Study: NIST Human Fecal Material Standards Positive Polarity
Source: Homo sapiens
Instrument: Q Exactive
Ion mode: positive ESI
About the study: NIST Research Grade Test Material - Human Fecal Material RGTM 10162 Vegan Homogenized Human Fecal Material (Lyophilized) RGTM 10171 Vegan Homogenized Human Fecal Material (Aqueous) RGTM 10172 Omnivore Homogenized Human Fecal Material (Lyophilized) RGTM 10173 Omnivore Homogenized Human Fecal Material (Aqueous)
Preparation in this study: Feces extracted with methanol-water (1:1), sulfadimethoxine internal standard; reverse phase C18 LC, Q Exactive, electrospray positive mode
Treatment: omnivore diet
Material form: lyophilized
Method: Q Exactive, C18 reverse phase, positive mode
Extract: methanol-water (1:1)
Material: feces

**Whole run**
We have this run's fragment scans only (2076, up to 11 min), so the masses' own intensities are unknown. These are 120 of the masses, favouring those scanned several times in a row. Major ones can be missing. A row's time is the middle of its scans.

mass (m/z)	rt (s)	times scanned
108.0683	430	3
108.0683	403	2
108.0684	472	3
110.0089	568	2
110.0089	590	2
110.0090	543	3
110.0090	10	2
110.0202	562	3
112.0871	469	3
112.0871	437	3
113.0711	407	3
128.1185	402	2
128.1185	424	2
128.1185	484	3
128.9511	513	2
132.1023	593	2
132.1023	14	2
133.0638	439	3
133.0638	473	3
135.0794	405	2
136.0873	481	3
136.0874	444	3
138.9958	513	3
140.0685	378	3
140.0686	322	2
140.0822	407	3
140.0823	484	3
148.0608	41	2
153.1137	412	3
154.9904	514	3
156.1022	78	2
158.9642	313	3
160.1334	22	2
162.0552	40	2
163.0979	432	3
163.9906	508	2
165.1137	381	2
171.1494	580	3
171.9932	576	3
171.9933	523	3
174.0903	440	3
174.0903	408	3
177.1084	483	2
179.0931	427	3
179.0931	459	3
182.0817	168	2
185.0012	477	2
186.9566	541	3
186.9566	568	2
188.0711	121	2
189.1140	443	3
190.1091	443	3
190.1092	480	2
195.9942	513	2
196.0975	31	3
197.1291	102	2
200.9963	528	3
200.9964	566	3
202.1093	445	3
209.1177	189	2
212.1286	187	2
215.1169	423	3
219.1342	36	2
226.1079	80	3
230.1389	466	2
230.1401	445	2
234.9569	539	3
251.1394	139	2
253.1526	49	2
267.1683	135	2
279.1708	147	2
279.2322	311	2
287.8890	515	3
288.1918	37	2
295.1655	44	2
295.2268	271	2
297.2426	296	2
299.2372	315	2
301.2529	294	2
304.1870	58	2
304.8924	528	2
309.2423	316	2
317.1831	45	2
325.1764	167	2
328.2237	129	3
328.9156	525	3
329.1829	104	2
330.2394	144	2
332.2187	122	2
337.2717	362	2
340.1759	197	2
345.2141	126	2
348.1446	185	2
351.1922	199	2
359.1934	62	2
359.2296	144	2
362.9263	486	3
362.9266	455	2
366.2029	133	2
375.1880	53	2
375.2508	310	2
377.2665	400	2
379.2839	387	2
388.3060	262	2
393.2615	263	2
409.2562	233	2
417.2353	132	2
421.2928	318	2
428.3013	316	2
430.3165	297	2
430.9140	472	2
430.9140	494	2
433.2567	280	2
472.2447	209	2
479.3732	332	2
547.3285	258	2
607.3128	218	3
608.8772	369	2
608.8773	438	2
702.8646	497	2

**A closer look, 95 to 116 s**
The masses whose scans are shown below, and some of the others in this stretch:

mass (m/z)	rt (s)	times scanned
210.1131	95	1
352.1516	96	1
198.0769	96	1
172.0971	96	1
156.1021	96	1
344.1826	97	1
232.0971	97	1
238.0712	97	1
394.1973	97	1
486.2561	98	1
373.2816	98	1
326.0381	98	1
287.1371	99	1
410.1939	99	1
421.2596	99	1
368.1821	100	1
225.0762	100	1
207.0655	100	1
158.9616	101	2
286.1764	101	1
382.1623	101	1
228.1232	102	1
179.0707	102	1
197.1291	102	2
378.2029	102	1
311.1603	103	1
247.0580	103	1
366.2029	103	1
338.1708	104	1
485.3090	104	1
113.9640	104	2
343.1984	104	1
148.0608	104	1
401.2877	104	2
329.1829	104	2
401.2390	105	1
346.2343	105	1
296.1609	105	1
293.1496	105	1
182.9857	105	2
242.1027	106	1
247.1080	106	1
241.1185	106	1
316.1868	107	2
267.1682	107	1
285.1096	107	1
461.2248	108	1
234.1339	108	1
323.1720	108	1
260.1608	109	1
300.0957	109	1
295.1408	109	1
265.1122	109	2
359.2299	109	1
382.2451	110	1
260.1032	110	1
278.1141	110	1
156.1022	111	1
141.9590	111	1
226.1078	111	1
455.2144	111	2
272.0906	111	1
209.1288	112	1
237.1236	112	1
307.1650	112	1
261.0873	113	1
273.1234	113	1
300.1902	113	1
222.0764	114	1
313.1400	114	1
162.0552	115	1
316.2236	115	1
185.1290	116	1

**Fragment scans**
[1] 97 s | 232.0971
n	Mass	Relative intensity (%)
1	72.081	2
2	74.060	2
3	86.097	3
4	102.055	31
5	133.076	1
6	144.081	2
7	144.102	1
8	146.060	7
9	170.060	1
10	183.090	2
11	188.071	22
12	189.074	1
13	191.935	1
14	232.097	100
Composition C13H14NO3+; not identified further. Confidence 0.93.
Peaks: 74.060: C3H8NO+; 102.055: C4H8NO2+; 144.081: C10H10N+ (C3H4O3 lost); 146.060: C9H8NO+ (C4H6O2 lost); 188.071: C11H10NO2+ (C2H4O lost); 232.097: C13H14NO3+ (precursor)

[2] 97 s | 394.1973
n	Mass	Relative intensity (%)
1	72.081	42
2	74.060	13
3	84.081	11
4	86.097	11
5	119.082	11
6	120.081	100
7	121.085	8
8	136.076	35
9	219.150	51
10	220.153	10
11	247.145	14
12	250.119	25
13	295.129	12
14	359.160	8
Tentatively Val-Phe-Glu, CC(C)C(N)C(=O)NC(Cc1ccccc1)C(=O)NC(CCC(=O)O)C(=O)O or a related isomer (C19H27N3O6, [M+H]+). Confidence 0.53.
Peaks: 72.081: C4H10N+; 74.060: C3H8NO+; 84.081: C5H10N+; 86.097: C5H12N+; 119.082: C4H11N2O2+; 120.081: C8H10N+; 136.076: C8H10NO+; 219.150: C13H19N2O+; 247.145: C14H19N2O2+; 250.119: C12H16N3O3+; 295.129: C14H19N2O5+ (C5H9NO lost); 359.160: C19H23N2O5+ (H2O + NH3 lost)

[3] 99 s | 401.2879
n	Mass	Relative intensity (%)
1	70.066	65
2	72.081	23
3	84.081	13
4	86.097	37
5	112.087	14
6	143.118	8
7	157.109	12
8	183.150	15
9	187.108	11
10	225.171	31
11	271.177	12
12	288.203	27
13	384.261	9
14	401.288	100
Likely formula C18H36N6O4 ([M+H]+, ion C18H37N6O4+). Confidence 0.96. Class: Polypeptides.
Peaks: 70.066: C4H8N+; 72.081: C4H10N+; 84.081: C5H10N+; 86.097: C5H12N+; 112.087: C5H10N3+; 143.118: C7H15N2O+; 157.109: C6H13N4O+; 183.150: C10H19N2O+; 187.108: C8H15N2O3+; 225.171: C11H21N4O+; 271.177: C12H23N4O3+; 288.203: C12H26N5O3+; 384.261: C18H34N5O4+ (NH3 lost); 401.288: C18H37N6O4+ (precursor)
Candidates for C18H36N6O4 [M+H]+, with the chance of each: Arg-Ile-Ile, CCC(C)C(NC(=O)C(NC(=O)C(N)CCCN=C(N)N)C(C)CC)C(=O)O, p=0.08; Arg-Ile-Leu, CCC(C)C(NC(=O)C(N)CCCN=C(N)N)C(=O)NC(CC(C)C)C(=O)O, p=0.04; Arg-Leu-Ile, CCC(C)C(NC(=O)C(CC(C)C)NC(=O)C(N)CCCN=C(N)N)C(=O)O, p=0.04; none of these, p=0.84

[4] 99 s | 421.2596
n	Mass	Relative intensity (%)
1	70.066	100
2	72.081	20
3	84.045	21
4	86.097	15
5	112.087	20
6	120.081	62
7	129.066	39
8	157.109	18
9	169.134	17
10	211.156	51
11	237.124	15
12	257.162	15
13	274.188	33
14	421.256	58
By mass alone: 169.134 C9H17N2O+, 157.109 C6H13N4O+, 129.066 C5H9N2O2+, 120.081 C8H10N+, 112.087 C5H10N3+, 86.097 C5H12N+, 84.045 C4H6NO+, 72.081 C4H10N+, 70.066 C4H8N+. No confident formula. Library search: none.

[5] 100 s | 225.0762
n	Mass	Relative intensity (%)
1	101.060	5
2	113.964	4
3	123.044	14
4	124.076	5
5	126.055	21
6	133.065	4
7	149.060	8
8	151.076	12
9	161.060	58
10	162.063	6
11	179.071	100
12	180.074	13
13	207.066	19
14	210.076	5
Likely formula C11H12O5 ([M+H]+, ion C11H13O5+). Confidence 0.97.
Peaks: 101.060: C5H9O2+; 123.044: C7H7O2+; 133.065: C9H9O+ (C2H4O4 lost); 149.060: C9H9O2+ (C2H4O3 lost); 151.076: C9H11O2+ (C2H2O3 lost); 161.060: C10H9O2+ (CH2O2 + H2O lost); 179.071: C10H11O3+ (CH2O2 lost); 207.066: C11H11O4+ (H2O lost)

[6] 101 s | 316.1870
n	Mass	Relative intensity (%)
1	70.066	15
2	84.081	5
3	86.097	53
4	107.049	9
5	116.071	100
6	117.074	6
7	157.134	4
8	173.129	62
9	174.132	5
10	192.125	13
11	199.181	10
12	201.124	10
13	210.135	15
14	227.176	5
Likely formula C14H25N3O5 ([M+H]+, ion C14H26N3O5+). Confidence 0.97. Class: Carboxylic acids and derivatives.
Peaks: 70.066: C4H8N+; 84.081: C5H10N+; 86.097: C5H12N+; 107.049: C7H7O+; 116.071: C5H10NO2+; 157.134: C8H17N2O+; 173.129: C8H17N2O2+; 199.181: C11H23N2O+; 201.124: C9H17N2O3+; 227.176: C12H23N2O2+ (C2H3NO3 lost)
Candidates for C14H25N3O5 [M+H]+, with the chance of each: Ser-Ile-Pro, CCC(C)C(NC(=O)C(N)CO)C(=O)N1CCCC1C(=O)O, p=0.17; Ser-Leu-Pro, CC(C)CC(NC(=O)C(N)CO)C(=O)N1CCCC1C(=O)O, p=0.05; Ile-Ser-Pro, CCC(C)C(N)C(=O)NC(CO)C(=O)N1CCCC1C(=O)O, p=0.05; none of these, p=0.73

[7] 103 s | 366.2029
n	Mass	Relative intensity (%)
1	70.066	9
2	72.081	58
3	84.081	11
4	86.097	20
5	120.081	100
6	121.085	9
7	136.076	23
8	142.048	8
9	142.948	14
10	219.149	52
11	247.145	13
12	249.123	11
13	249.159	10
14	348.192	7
Tentatively Val-Phe-Thr, CC(C)C(N)C(=O)NC(Cc1ccccc1)C(=O)NC(C(=O)O)C(C)O or a related isomer (C18H27N3O5, [M+H]+). Confidence 0.69. Class: Polypeptides.
Peaks: 70.066: C4H8N+; 72.081: C4H10N+; 84.081: C5H10N+; 86.097: C5H12N+; 120.081: C8H10N+; 136.076: C8H10NO+; 219.149: C13H19N2O+; 247.145: C14H19N2O2+; 249.123: C13H17N2O3+; 348.192: C18H26N3O4+ (H2O lost)

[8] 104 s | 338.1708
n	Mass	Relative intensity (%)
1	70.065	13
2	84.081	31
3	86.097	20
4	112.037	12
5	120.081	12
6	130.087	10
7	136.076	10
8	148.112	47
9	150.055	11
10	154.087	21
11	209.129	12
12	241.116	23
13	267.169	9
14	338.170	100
Ion formula probably C16H24N3O5+. This scan alone may not settle the call. Confidence 0.72.
Peaks: 70.065: C4H8N+; 84.081: C5H10N+; 86.097: C5H12N+; 120.081: C8H10N+; 130.087: C6H12NO2+; 136.076: C8H10NO+; 148.112: C10H14N+; 150.055: C8H8NO2+; 154.087: C8H12NO2+; 209.129: C11H17N2O2+; 338.170: C16H24N3O5+ (precursor)
Candidates for C16H23N3O5 [M+H]+, with the chance of each: Thr-Ala-Phe, CC(NC(=O)C(N)C(C)O)C(=O)NC(Cc1ccccc1)C(=O)O, p=0.17; Ala-Thr-Phe, CC(N)C(=O)NC(C(=O)NC(Cc1ccccc1)C(=O)O)C(C)O, p=0.03; none of these, p=0.80

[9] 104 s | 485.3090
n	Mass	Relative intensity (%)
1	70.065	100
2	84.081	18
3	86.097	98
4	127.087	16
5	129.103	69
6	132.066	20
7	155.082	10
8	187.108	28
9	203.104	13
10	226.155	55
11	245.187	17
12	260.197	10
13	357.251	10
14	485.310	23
Ion formula probably C22H41N6O6+. This spectrum alone may not be enough to confirm it. Confidence 0.56.
Peaks: 70.065: C4H8N+; 84.081: C5H10N+; 86.097: C5H12N+; 127.087: C6H11N2O+; 129.103: C6H13N2O+; 132.066: C5H10NO3+; 155.082: C7H11N2O2+; 187.108: C8H15N2O3+; 226.155: C11H20N3O2+; 245.187: C12H25N2O3+; 260.197: C12H26N3O3+; 357.251: C17H33N4O4+; 485.310: C22H41N6O6+ (precursor)

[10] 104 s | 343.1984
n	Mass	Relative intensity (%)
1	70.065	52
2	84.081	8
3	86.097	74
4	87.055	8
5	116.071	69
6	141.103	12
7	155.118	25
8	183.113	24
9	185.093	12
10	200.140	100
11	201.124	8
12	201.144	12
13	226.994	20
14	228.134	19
Likely formula C15H26N4O5 ([M+H]+, ion C15H27N4O5+). Confidence 0.98. Class: Carboxylic acids and derivatives.
Peaks: 70.065: C4H8N+; 84.081: C5H10N+; 86.097: C5H12N+; 87.055: C3H7N2O+; 116.071: C5H10NO2+; 141.103: C7H13N2O+; 155.118: C8H15N2O+; 183.113: C9H15N2O2+; 185.093: C8H13N2O3+; 200.140: C9H18N3O2+; 201.124: C9H17N2O3+; 228.134: C10H18N3O3+
Candidates for C15H26N4O5 [M+H]+, with the chance of each: Asn-Ile-Pro, CCC(C)C(NC(=O)C(N)CC(N)=O)C(=O)N1CCCC1C(=O)O, p=0.27; Asn-Leu-Pro, CC(C)CC(NC(=O)C(N)CC(N)=O)C(=O)N1CCCC1C(=O)O, p=0.09; none of these, p=0.64

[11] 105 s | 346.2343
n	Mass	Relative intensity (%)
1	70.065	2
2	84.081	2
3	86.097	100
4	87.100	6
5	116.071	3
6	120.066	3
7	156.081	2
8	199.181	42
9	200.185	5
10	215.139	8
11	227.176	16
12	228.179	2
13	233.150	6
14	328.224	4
Tentatively Leu-Leu-Thr, CC(C)CC(N)C(=O)NC(CC(C)C)C(=O)NC(C(=O)O)C(C)O or a related isomer (C16H31N3O5, [M+H]+). Confidence 0.51. Class: Polypeptides.
Peaks: 86.097: C5H12N+; 199.181: C11H23N2O+; 215.139: C10H19N2O3+; 227.176: C12H23N2O2+; 233.150: C10H21N2O4+

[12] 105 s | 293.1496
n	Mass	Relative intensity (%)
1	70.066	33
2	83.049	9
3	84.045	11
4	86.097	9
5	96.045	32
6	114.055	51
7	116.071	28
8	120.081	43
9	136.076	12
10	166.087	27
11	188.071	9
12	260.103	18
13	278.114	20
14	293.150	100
Ion formula probably C15H21N2O4+. This scan alone may not settle the call. Confidence 0.77.
Peaks: 70.066: C4H8N+; 83.049: C5H7O+; 84.045: C4H6NO+; 86.097: C5H12N+; 96.045: C5H6NO+; 114.055: C5H8NO2+; 116.071: C5H10NO2+; 120.081: C8H10N+; 136.076: C8H10NO+; 166.087: C9H12NO2+; 188.071: C11H10NO2+; 293.150: C15H21N2O4+ (precursor)

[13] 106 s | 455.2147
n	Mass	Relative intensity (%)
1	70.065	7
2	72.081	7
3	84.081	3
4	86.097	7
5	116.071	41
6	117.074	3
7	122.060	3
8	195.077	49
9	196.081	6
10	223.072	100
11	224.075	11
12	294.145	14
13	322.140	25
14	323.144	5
Ion formula probably C20H31N4O8+. This spectrum alone may not be enough to confirm it. Confidence 0.63.
Peaks: 70.065: C4H8N+; 72.081: C4H10N+; 86.097: C5H12N+; 116.071: C5H10NO2+; 195.077: C9H11N2O3+; 223.072: C10H11N2O4+; 294.145: C14H20N3O4+; 322.140: C15H20N3O5+

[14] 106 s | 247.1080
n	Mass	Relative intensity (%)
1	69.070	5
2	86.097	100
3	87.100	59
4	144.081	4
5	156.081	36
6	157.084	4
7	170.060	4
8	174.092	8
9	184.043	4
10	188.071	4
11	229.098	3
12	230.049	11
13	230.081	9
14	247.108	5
Likely formula C13H14N2O3 ([M+H]+, ion C13H15N2O3+).

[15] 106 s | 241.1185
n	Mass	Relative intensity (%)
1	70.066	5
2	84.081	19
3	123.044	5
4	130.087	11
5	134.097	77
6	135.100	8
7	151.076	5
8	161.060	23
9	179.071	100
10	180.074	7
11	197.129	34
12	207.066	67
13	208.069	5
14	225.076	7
Ion formula probably C11H17N2O4+. Confidence 0.89.
Peaks: 70.066: C4H8N+; 84.081: C5H10N+; 123.044: C7H7O2+; 130.087: C6H12NO2+; 134.097: C9H12N+; 151.076: C9H11O2+ (C2H6N2O2 lost); 161.060: C10H9O2+; 179.071: C10H11O3+ (CH6N2O lost); 197.129: C10H17N2O2+ (CO2 lost)

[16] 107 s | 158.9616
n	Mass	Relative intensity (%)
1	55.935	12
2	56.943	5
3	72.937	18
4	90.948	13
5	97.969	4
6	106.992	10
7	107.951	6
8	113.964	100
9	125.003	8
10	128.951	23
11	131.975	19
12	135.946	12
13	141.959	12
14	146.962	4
Reads as salt cluster ion. Confidence 0.80.

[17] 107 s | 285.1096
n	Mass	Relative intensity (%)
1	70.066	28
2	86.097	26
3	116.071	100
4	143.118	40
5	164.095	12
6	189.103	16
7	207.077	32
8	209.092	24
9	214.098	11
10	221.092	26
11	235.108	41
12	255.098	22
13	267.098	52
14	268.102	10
Ion formula probably C12H17N2O6+. Confidence 0.70.
Peaks: 70.066: C4H8N+; 86.097: C5H12N+; 116.071: C5H10NO2+; 164.095: C9H12N2O+•; 189.103: C11H13N2O+ (CH4O5 lost); 207.077: C10H11N2O3+ (C2H6O3 lost); 209.092: C10H13N2O3+ (C2H4O3 lost); 221.092: C11H13N2O3+ (CH2O2 + H2O lost); 255.098: C11H15N2O5+ (CH2O lost); 267.098: C12H15N2O5+ (H2O lost)

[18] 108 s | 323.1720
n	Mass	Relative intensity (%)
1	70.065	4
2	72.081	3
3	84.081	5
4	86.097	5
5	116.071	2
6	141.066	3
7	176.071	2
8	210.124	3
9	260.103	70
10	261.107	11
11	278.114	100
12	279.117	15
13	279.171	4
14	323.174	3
Precursor loses C2H7N to 278.114. Tentative formulas, best first: C15H23N4O4+ 0.17. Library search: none.

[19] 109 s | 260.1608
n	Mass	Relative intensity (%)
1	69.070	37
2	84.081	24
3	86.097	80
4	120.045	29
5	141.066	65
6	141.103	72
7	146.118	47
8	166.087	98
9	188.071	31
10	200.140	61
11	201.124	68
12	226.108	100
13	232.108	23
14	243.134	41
Likely formula C11H21N3O4 ([M+H]+, ion C11H22N3O4+). Confidence 0.96. Class: Carboxylic acids and derivatives.
Peaks: 69.070: C5H9+; 84.081: C5H10N+; 86.097: C5H12N+; 120.045: C7H6NO+; 141.066: C6H9N2O2+; 141.103: C7H13N2O+; 146.118: C7H16NO2+; 166.087: C9H12NO2+; 200.140: C9H18N3O2+ (C2H4O2 lost); 201.124: C9H17N2O3+ (C2H5NO lost); 243.134: C11H19N2O4+ (NH3 lost)
Candidates for C11H21N3O4 [M+H]+, with the chance of each: CCC(C)C(NC(=O)C(N)CC(N)=O)C(=O)OC (in silico), p=0.10; none of these, p=0.90

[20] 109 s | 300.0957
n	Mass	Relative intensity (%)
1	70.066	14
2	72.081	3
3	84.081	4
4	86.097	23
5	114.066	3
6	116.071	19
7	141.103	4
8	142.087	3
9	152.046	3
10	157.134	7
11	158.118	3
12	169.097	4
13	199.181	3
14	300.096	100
Likely formula C13H15N3O4 ([M+Na]+, ion C13H15N3NaO4+). This ion alone may not settle the call. Confidence 0.78.
Peaks: 70.066: C4H8N+; 72.081: C4H10N+; 84.081: C5H10N+; 86.097: C5H12N+; 114.066: C4H8N3O+; 116.071: C5H10NO2+; 141.103: C7H13N2O+; 142.087: C7H12NO2+; 152.046: C6H6N3O2+; 169.097: C8H13N2O2+; 300.096: C13H15N3NaO4+ (precursor)

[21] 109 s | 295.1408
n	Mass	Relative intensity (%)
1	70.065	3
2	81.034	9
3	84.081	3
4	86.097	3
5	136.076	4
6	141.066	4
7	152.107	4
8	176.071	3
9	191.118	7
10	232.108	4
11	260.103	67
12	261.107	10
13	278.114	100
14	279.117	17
Comes out with scan 20, and together they fit one molecule, C13H15N3O4, as [M+Na]+ there and [M+NH4]+ here. The ion is then C13H19N4O4+.
Peaks: 81.034: C5H5O+; 141.066: C6H9N2O2+; 191.118: C11H15N2O+; 260.103: C13H14N3O3+ (H2O + NH3 lost); 278.114: C13H16N3O4+ (NH3 lost)

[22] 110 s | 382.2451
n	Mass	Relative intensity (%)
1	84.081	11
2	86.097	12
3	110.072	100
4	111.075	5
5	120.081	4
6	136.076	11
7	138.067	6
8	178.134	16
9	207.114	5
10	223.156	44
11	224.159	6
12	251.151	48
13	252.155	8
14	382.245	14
Likely formula C18H31N5O4 ([M+H]+, ion C18H32N5O4+). Confidence 0.98. Class: Polypeptides.
Peaks: 84.081: C5H10N+; 86.097: C5H12N+; 110.072: C5H8N3+; 120.081: C8H10N+; 136.076: C8H10NO+; 138.067: C6H8N3O+; 178.134: C10H16N3+; 207.114: C11H15N2O2+; 223.156: C11H19N4O+; 251.151: C12H19N4O2+; 382.245: C18H32N5O4+ (precursor)
Candidates for C18H31N5O4 [M+H]+, with the chance of each: CC(C)CC(NC(=O)C(CC(C)C)NC(=O)C(N)Cc1cnc[nH]1)C(=O)O, p=0.16; CCC(C)C(NC(=O)C(CC(C)C)NC(=O)C(N)Cc1cnc[nH]1)C(=O)O, p=0.08; CCC(C)C(NC(=O)C(NC(=O)C(N)Cc1cnc[nH]1)C(C)CC)C(=O)O, p=0.08; CCC(C)C(NC(=O)C(N)Cc1cnc[nH]1)C(=O)NC(CC(C)C)C(=O)O, p=0.06; none of these, p=0.62

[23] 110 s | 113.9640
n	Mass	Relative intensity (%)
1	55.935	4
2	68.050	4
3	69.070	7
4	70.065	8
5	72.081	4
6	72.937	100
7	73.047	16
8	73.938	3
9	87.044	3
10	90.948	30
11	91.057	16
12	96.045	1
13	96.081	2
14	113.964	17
Probably not a sample metabolite as such: iron adduct ion, FeC2H4NO+. Confidence 0.97.

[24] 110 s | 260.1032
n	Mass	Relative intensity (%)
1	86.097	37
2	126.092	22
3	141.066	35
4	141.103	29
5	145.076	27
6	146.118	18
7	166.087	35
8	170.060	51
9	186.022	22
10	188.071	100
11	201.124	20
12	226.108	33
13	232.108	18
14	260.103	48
Ion formula probably C13H14N3O3+. This ion alone may not settle the call. Confidence 0.72.
Peaks: 141.066: C6H9N2O2+; 145.076: C9H9N2+; 166.087: C9H12NO2+ (C4H2N2O lost); 170.060: C11H8NO+ (C2H6N2O2 lost); 188.071: C11H10NO2+ (C2H4N2O lost); 232.108: C12H14N3O2+ (CO lost); 260.103: C13H14N3O3+ (precursor)

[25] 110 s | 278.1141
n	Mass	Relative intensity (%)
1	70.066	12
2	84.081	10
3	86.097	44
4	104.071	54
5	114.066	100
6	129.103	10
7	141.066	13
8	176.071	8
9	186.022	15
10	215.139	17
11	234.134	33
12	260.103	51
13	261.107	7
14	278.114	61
Comes out with scan 20, and together they fit one molecule, C13H15N3O4, as [M+Na]+ there and [M+H]+ here. That would make the ion C13H16N3O4+.
Peaks: 70.066: C4H8N+; 84.081: C5H10N+; 86.097: C5H12N+; 104.071: C4H10NO2+; 114.066: C4H8N3O+; 141.066: C6H9N2O2+; 176.071: C10H10NO2+; 260.103: C13H14N3O3+ (H2O lost); 278.114: C13H16N3O4+ (precursor)

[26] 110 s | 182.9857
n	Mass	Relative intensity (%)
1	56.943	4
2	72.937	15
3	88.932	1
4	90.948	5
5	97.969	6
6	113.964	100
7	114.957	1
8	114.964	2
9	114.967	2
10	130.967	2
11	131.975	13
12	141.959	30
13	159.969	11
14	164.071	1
Reads as inorganic or metal-containing ion. Confidence 0.80.

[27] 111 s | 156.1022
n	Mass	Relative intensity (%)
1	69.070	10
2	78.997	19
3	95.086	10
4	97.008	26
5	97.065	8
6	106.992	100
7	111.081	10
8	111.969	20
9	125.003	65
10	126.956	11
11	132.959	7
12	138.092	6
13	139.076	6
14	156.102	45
Ion formula probably C8H14NO2+. This scan alone may not settle the call. Much of the strong signal is not assigned to this ion.

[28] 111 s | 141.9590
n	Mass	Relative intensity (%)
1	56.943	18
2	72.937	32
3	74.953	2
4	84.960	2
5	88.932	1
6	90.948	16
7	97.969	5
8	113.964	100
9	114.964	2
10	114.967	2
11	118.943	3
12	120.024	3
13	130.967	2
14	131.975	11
Reads as inorganic or metal-containing ion. Confidence 0.80.

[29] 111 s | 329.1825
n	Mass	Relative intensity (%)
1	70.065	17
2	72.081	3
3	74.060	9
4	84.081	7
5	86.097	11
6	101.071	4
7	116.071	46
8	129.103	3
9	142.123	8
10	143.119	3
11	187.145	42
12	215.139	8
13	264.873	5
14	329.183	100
Tentative formulas, best first: C14H25N4O5+ 0.85. Top candidate: [M+H]+ of C14H24N4O5. If C14H25N4O5+: fragments: 215.139 C10H19N2O3+, 187.145 C9H19N2O2+, 143.119 C7H15N2O+, 142.123 C8H16NO+, 129.103 C6H13N2O+, 116.071 C5H10NO2+, 101.071 C4H9N2O+, 86.097 C5H12N+, 84.081 C5H10N+, 74.060 C3H8NO+, 72.081 C4H10N+, 70.065 C4H8N+. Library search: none.

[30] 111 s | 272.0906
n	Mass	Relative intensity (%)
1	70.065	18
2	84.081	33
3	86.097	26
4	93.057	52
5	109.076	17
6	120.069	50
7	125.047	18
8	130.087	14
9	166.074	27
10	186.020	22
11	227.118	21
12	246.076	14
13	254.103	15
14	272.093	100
By mass alone: 130.087 C6H12NO2+, 109.076 C6H9N2+, 86.097 C5H12N+, 84.081 C5H10N+, 70.065 C4H8N+. No confident formula. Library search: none.

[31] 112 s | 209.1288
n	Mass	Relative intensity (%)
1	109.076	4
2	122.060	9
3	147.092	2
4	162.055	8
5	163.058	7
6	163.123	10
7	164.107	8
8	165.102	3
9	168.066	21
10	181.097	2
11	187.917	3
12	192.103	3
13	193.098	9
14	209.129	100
Ion formula probably C11H17N2O2+. This spectrum alone may not be enough to confirm it. Confidence 0.69.
Peaks: 109.076: C6H9N2+; 122.060: C7H8NO+ (C4H9NO lost); 147.092: C9H11N2+ (C2H6O2 lost); 163.123: C10H15N2+ (CH2O2 lost); 164.107: C10H14NO+ (CH3NO lost); 165.102: C9H13N2O+ (C2H4O lost); 181.097: C9H13N2O2+ (C2H4 lost); 192.103: C11H14NO2+ (NH3 lost); 193.098: C10H13N2O2+ (CH4 lost); 209.129: C11H17N2O2+ (precursor)

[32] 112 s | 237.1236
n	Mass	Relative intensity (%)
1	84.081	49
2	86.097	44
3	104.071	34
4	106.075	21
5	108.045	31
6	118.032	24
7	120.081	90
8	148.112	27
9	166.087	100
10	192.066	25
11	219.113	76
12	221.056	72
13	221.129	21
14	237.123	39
Likely formula C12H16N2O3 ([M+H]+, ion C12H17N2O3+). Confidence 0.96.
Peaks: 84.081: C5H10N+; 86.097: C5H12N+; 104.071: C4H10NO2+; 108.045: C6H6NO+; 120.081: C8H10N+; 148.112: C10H14N+ (C2H3NO3 lost); 166.087: C9H12NO2+ (C3H5NO lost); 192.066: C10H10NO3+ (C2H7N lost); 219.113: C12H15N2O2+ (H2O lost); 237.123: C12H17N2O3+ (precursor)

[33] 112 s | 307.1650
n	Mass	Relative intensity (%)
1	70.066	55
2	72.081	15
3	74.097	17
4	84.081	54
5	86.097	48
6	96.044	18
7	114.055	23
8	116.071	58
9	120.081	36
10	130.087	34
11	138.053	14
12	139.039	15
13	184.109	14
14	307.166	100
Ion formula probably C16H23N2O4+. Confidence 0.53.
Peaks: 70.066: C4H8N+; 72.081: C4H10N+; 74.097: C4H12N+; 84.081: C5H10N+; 86.097: C5H12N+; 96.044: C5H6NO+; 114.055: C5H8NO2+; 116.071: C5H10NO2+; 120.081: C8H10N+; 130.087: C6H12NO2+; 139.039: C7H7O3+; 307.166: C16H23N2O4+ (precursor)

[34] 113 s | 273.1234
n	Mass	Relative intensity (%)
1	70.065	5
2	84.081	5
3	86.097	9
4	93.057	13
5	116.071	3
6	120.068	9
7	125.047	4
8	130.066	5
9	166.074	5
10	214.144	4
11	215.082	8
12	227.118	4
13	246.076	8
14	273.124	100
Composition C15H17N2O3+; not identified further. Confidence 0.92.
Peaks: 70.065: C4H8N+; 84.081: C5H10N+; 86.097: C5H12N+; 93.057: C6H7N+•; 116.071: C5H10NO2+; 120.068: C7H8N2+•; 125.047: C6H7NO2+•; 130.066: C9H8N+; 166.074: C8H10N2O2+•; 215.082: C12H11N2O2+ (C3H6O lost); 227.118: C14H15N2O+ (CH2O2 lost); 273.124: C15H17N2O3+ (precursor)

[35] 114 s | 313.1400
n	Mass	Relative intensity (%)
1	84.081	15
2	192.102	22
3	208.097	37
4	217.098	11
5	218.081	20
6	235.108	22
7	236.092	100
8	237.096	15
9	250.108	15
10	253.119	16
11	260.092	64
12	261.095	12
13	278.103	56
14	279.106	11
Likely formula C14H20N2O6 ([M+H]+, ion C14H21N2O6+). Confidence 0.84.
Peaks: 84.081: C5H10N+; 192.102: C11H14NO2+; 208.097: C11H14NO3+; 217.098: C12H13N2O2+; 218.081: C12H12NO3+; 235.108: C12H15N2O3+ (C2H6O3 lost); 236.092: C12H14NO4+ (C2H7NO2 lost); 250.108: C13H16NO4+ (CH5NO2 lost); 253.119: C12H17N2O4+ (C2H4O2 lost); 260.092: C14H14NO4+ (2 H2O + NH3 lost); 278.103: C14H16NO5+ (H2O + NH3 lost)

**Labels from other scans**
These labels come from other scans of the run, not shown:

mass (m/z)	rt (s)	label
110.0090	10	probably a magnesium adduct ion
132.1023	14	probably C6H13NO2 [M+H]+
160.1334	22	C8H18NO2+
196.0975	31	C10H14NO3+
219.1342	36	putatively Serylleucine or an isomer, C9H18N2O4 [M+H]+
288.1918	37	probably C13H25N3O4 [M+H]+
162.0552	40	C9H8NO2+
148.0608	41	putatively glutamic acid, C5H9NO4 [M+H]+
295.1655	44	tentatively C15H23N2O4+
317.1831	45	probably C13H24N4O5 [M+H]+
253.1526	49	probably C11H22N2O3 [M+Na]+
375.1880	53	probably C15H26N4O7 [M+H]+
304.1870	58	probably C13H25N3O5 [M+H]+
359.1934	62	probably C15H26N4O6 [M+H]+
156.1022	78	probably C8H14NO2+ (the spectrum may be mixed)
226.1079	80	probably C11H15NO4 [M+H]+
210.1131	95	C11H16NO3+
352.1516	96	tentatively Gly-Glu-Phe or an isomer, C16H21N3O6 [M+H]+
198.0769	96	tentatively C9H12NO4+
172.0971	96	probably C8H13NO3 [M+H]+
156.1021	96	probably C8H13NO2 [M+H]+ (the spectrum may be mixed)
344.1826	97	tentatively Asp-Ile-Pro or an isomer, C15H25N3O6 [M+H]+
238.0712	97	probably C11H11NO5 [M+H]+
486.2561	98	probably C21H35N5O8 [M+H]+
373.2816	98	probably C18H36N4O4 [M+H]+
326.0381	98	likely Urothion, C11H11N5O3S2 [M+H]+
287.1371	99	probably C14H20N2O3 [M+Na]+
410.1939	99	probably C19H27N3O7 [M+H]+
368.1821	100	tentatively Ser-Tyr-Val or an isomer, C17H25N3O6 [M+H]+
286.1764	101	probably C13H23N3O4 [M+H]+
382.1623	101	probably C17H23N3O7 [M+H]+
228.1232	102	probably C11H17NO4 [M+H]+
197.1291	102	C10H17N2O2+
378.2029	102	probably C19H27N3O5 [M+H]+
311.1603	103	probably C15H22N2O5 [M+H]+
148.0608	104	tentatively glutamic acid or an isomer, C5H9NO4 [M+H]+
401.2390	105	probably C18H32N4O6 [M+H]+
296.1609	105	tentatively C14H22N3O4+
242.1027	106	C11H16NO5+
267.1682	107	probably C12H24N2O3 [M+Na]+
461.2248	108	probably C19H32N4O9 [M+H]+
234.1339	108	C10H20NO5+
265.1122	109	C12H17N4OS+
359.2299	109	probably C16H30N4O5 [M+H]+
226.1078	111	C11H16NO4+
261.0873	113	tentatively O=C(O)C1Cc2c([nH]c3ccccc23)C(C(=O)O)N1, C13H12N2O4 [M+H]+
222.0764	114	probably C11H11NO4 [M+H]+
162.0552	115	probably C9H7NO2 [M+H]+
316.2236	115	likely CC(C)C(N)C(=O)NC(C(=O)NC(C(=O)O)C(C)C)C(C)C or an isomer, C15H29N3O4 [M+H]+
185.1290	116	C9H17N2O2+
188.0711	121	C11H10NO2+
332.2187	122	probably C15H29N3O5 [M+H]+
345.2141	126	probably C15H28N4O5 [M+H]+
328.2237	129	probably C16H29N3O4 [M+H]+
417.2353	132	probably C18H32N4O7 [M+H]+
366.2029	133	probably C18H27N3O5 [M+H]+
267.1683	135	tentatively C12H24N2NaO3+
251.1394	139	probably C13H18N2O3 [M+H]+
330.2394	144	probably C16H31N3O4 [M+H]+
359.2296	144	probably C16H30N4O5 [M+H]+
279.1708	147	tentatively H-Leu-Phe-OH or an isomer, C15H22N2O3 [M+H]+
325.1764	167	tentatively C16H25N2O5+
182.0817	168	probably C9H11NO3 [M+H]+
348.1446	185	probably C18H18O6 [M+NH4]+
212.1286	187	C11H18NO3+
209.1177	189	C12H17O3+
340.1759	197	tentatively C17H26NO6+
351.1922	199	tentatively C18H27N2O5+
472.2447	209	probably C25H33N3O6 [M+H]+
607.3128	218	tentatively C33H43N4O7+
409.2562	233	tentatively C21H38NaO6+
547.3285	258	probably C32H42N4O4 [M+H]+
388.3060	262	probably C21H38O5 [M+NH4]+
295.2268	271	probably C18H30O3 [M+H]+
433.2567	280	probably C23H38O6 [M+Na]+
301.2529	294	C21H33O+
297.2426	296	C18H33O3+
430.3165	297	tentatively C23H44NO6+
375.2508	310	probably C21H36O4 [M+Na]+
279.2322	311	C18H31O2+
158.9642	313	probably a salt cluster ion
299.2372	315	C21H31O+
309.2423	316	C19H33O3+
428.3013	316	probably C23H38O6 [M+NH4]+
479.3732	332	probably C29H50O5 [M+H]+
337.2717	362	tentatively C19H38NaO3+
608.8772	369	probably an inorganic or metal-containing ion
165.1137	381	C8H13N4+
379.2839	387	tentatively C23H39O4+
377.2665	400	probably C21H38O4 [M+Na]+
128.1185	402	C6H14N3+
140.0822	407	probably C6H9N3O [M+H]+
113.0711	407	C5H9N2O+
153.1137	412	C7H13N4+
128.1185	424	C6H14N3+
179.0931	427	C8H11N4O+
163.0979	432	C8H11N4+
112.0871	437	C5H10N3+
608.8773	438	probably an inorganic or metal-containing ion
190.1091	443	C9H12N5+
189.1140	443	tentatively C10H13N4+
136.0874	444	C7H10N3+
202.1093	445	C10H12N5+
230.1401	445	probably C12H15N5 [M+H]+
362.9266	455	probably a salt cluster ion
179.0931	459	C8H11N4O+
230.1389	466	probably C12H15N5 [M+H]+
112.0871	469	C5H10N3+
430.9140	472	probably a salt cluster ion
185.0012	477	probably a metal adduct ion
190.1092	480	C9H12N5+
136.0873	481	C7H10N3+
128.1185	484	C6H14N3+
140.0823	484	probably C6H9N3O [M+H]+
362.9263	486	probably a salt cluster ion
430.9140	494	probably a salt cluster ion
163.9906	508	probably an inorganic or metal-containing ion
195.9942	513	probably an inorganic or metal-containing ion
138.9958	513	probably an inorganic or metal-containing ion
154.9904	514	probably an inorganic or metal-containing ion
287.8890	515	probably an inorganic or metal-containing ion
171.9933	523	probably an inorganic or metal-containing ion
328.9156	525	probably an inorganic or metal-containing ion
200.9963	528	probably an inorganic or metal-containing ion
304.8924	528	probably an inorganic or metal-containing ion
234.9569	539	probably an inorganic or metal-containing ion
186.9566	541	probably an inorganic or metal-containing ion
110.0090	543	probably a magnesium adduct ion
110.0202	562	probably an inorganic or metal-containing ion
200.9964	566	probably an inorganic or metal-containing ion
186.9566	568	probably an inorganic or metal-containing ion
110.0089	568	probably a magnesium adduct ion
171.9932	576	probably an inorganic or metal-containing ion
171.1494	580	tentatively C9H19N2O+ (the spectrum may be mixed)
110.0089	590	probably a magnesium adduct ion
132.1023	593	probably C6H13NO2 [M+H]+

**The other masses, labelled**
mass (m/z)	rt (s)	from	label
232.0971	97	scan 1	C13H14NO3+
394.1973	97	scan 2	tentatively Val-Phe-Glu or an isomer, C19H27N3O6 [M+H]+
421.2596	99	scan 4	unlabelled
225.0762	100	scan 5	probably C11H12O5 [M+H]+
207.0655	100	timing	probably [M+H-H2O]+ of the molecule that gives 225.0762 (C11H12O5)
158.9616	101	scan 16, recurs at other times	probably a salt cluster ion (perhaps background, or a peak's tail)
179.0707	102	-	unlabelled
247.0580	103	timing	probably [M+Na]+ of the molecule that gives 225.0762 (C11H12O5)
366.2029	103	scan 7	tentatively Val-Phe-Thr or an isomer, C18H27N3O5 [M+H]+
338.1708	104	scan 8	tentatively C16H24N3O5+
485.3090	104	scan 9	tentatively C22H41N6O6+
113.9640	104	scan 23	probably an iron adduct ion
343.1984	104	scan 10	probably C15H26N4O5 [M+H]+
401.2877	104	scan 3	probably C18H36N6O4 [M+H]+
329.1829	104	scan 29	unlabelled
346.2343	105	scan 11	tentatively Leu-Leu-Thr or an isomer, C16H31N3O5 [M+H]+
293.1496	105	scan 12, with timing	probably [M+H-H2O]+ of the molecule that gives 311.1603 (C15H22N2O5)
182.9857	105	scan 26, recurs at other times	probably an inorganic or metal-containing ion (perhaps background, or a peak's tail)
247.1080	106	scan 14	probably C13H14N2O3 [M+H]+
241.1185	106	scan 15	tentatively C11H17N2O4+
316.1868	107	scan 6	probably C14H25N3O5 [M+H]+
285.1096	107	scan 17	tentatively C12H17N2O6+
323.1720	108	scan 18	unlabelled
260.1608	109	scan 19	probably C11H21N3O4 [M+H]+
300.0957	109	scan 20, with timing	probably [M+Na]+ of the molecule that gives 295.1408 (C13H15N3O4)
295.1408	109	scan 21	probably C13H15N3O4 [M+NH4]+
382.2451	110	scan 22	probably C18H31N5O4 [M+H]+
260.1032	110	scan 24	tentatively C13H14N3O3+
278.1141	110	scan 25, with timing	probably [M+H]+ of the molecule that gives 295.1408 (C13H15N3O4)
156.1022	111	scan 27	tentatively C8H14NO2+ (the spectrum may be mixed)
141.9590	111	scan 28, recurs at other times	probably an inorganic or metal-containing ion (perhaps background, or a peak's tail)
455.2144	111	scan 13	tentatively C20H31N4O8+
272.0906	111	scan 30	unlabelled
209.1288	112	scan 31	tentatively C11H17N2O2+
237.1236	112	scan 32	probably C12H16N2O3 [M+H]+
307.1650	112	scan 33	tentatively C16H23N2O4+
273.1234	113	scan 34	C15H17N2O3+
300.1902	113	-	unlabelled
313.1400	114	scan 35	probably C14H20N2O6 [M+H]+
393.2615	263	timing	probably [M+Na]+ of the molecule that gives 388.3060 (C21H38O5)
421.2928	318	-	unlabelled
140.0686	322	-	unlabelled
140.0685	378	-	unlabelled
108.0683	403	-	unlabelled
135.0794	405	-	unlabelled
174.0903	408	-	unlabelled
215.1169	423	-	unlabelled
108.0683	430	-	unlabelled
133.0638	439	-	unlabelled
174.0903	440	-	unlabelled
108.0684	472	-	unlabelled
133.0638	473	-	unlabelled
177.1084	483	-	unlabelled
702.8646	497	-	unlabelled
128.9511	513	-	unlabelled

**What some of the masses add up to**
- At 100 s, 3 masses probably come from one molecule, C11H12O5: 225.0762 [M+H]+, 247.0580 [M+Na]+ and 207.0655 [M+H-H2O]+.
- At 103 s, 2 masses probably come from one molecule, C15H22N2O5: 311.1603 [M+H]+ and 293.1496 [M+H-H2O]+.
- At 109 s, 3 masses probably come from one molecule, C13H15N3O4: 295.1408 [M+NH4]+, 278.1141 [M+H]+ and 300.0957 [M+Na]+.
- At 262 s, 2 masses probably come from one molecule, C21H38O5: 388.3060 [M+NH4]+ and 393.2615 [M+Na]+.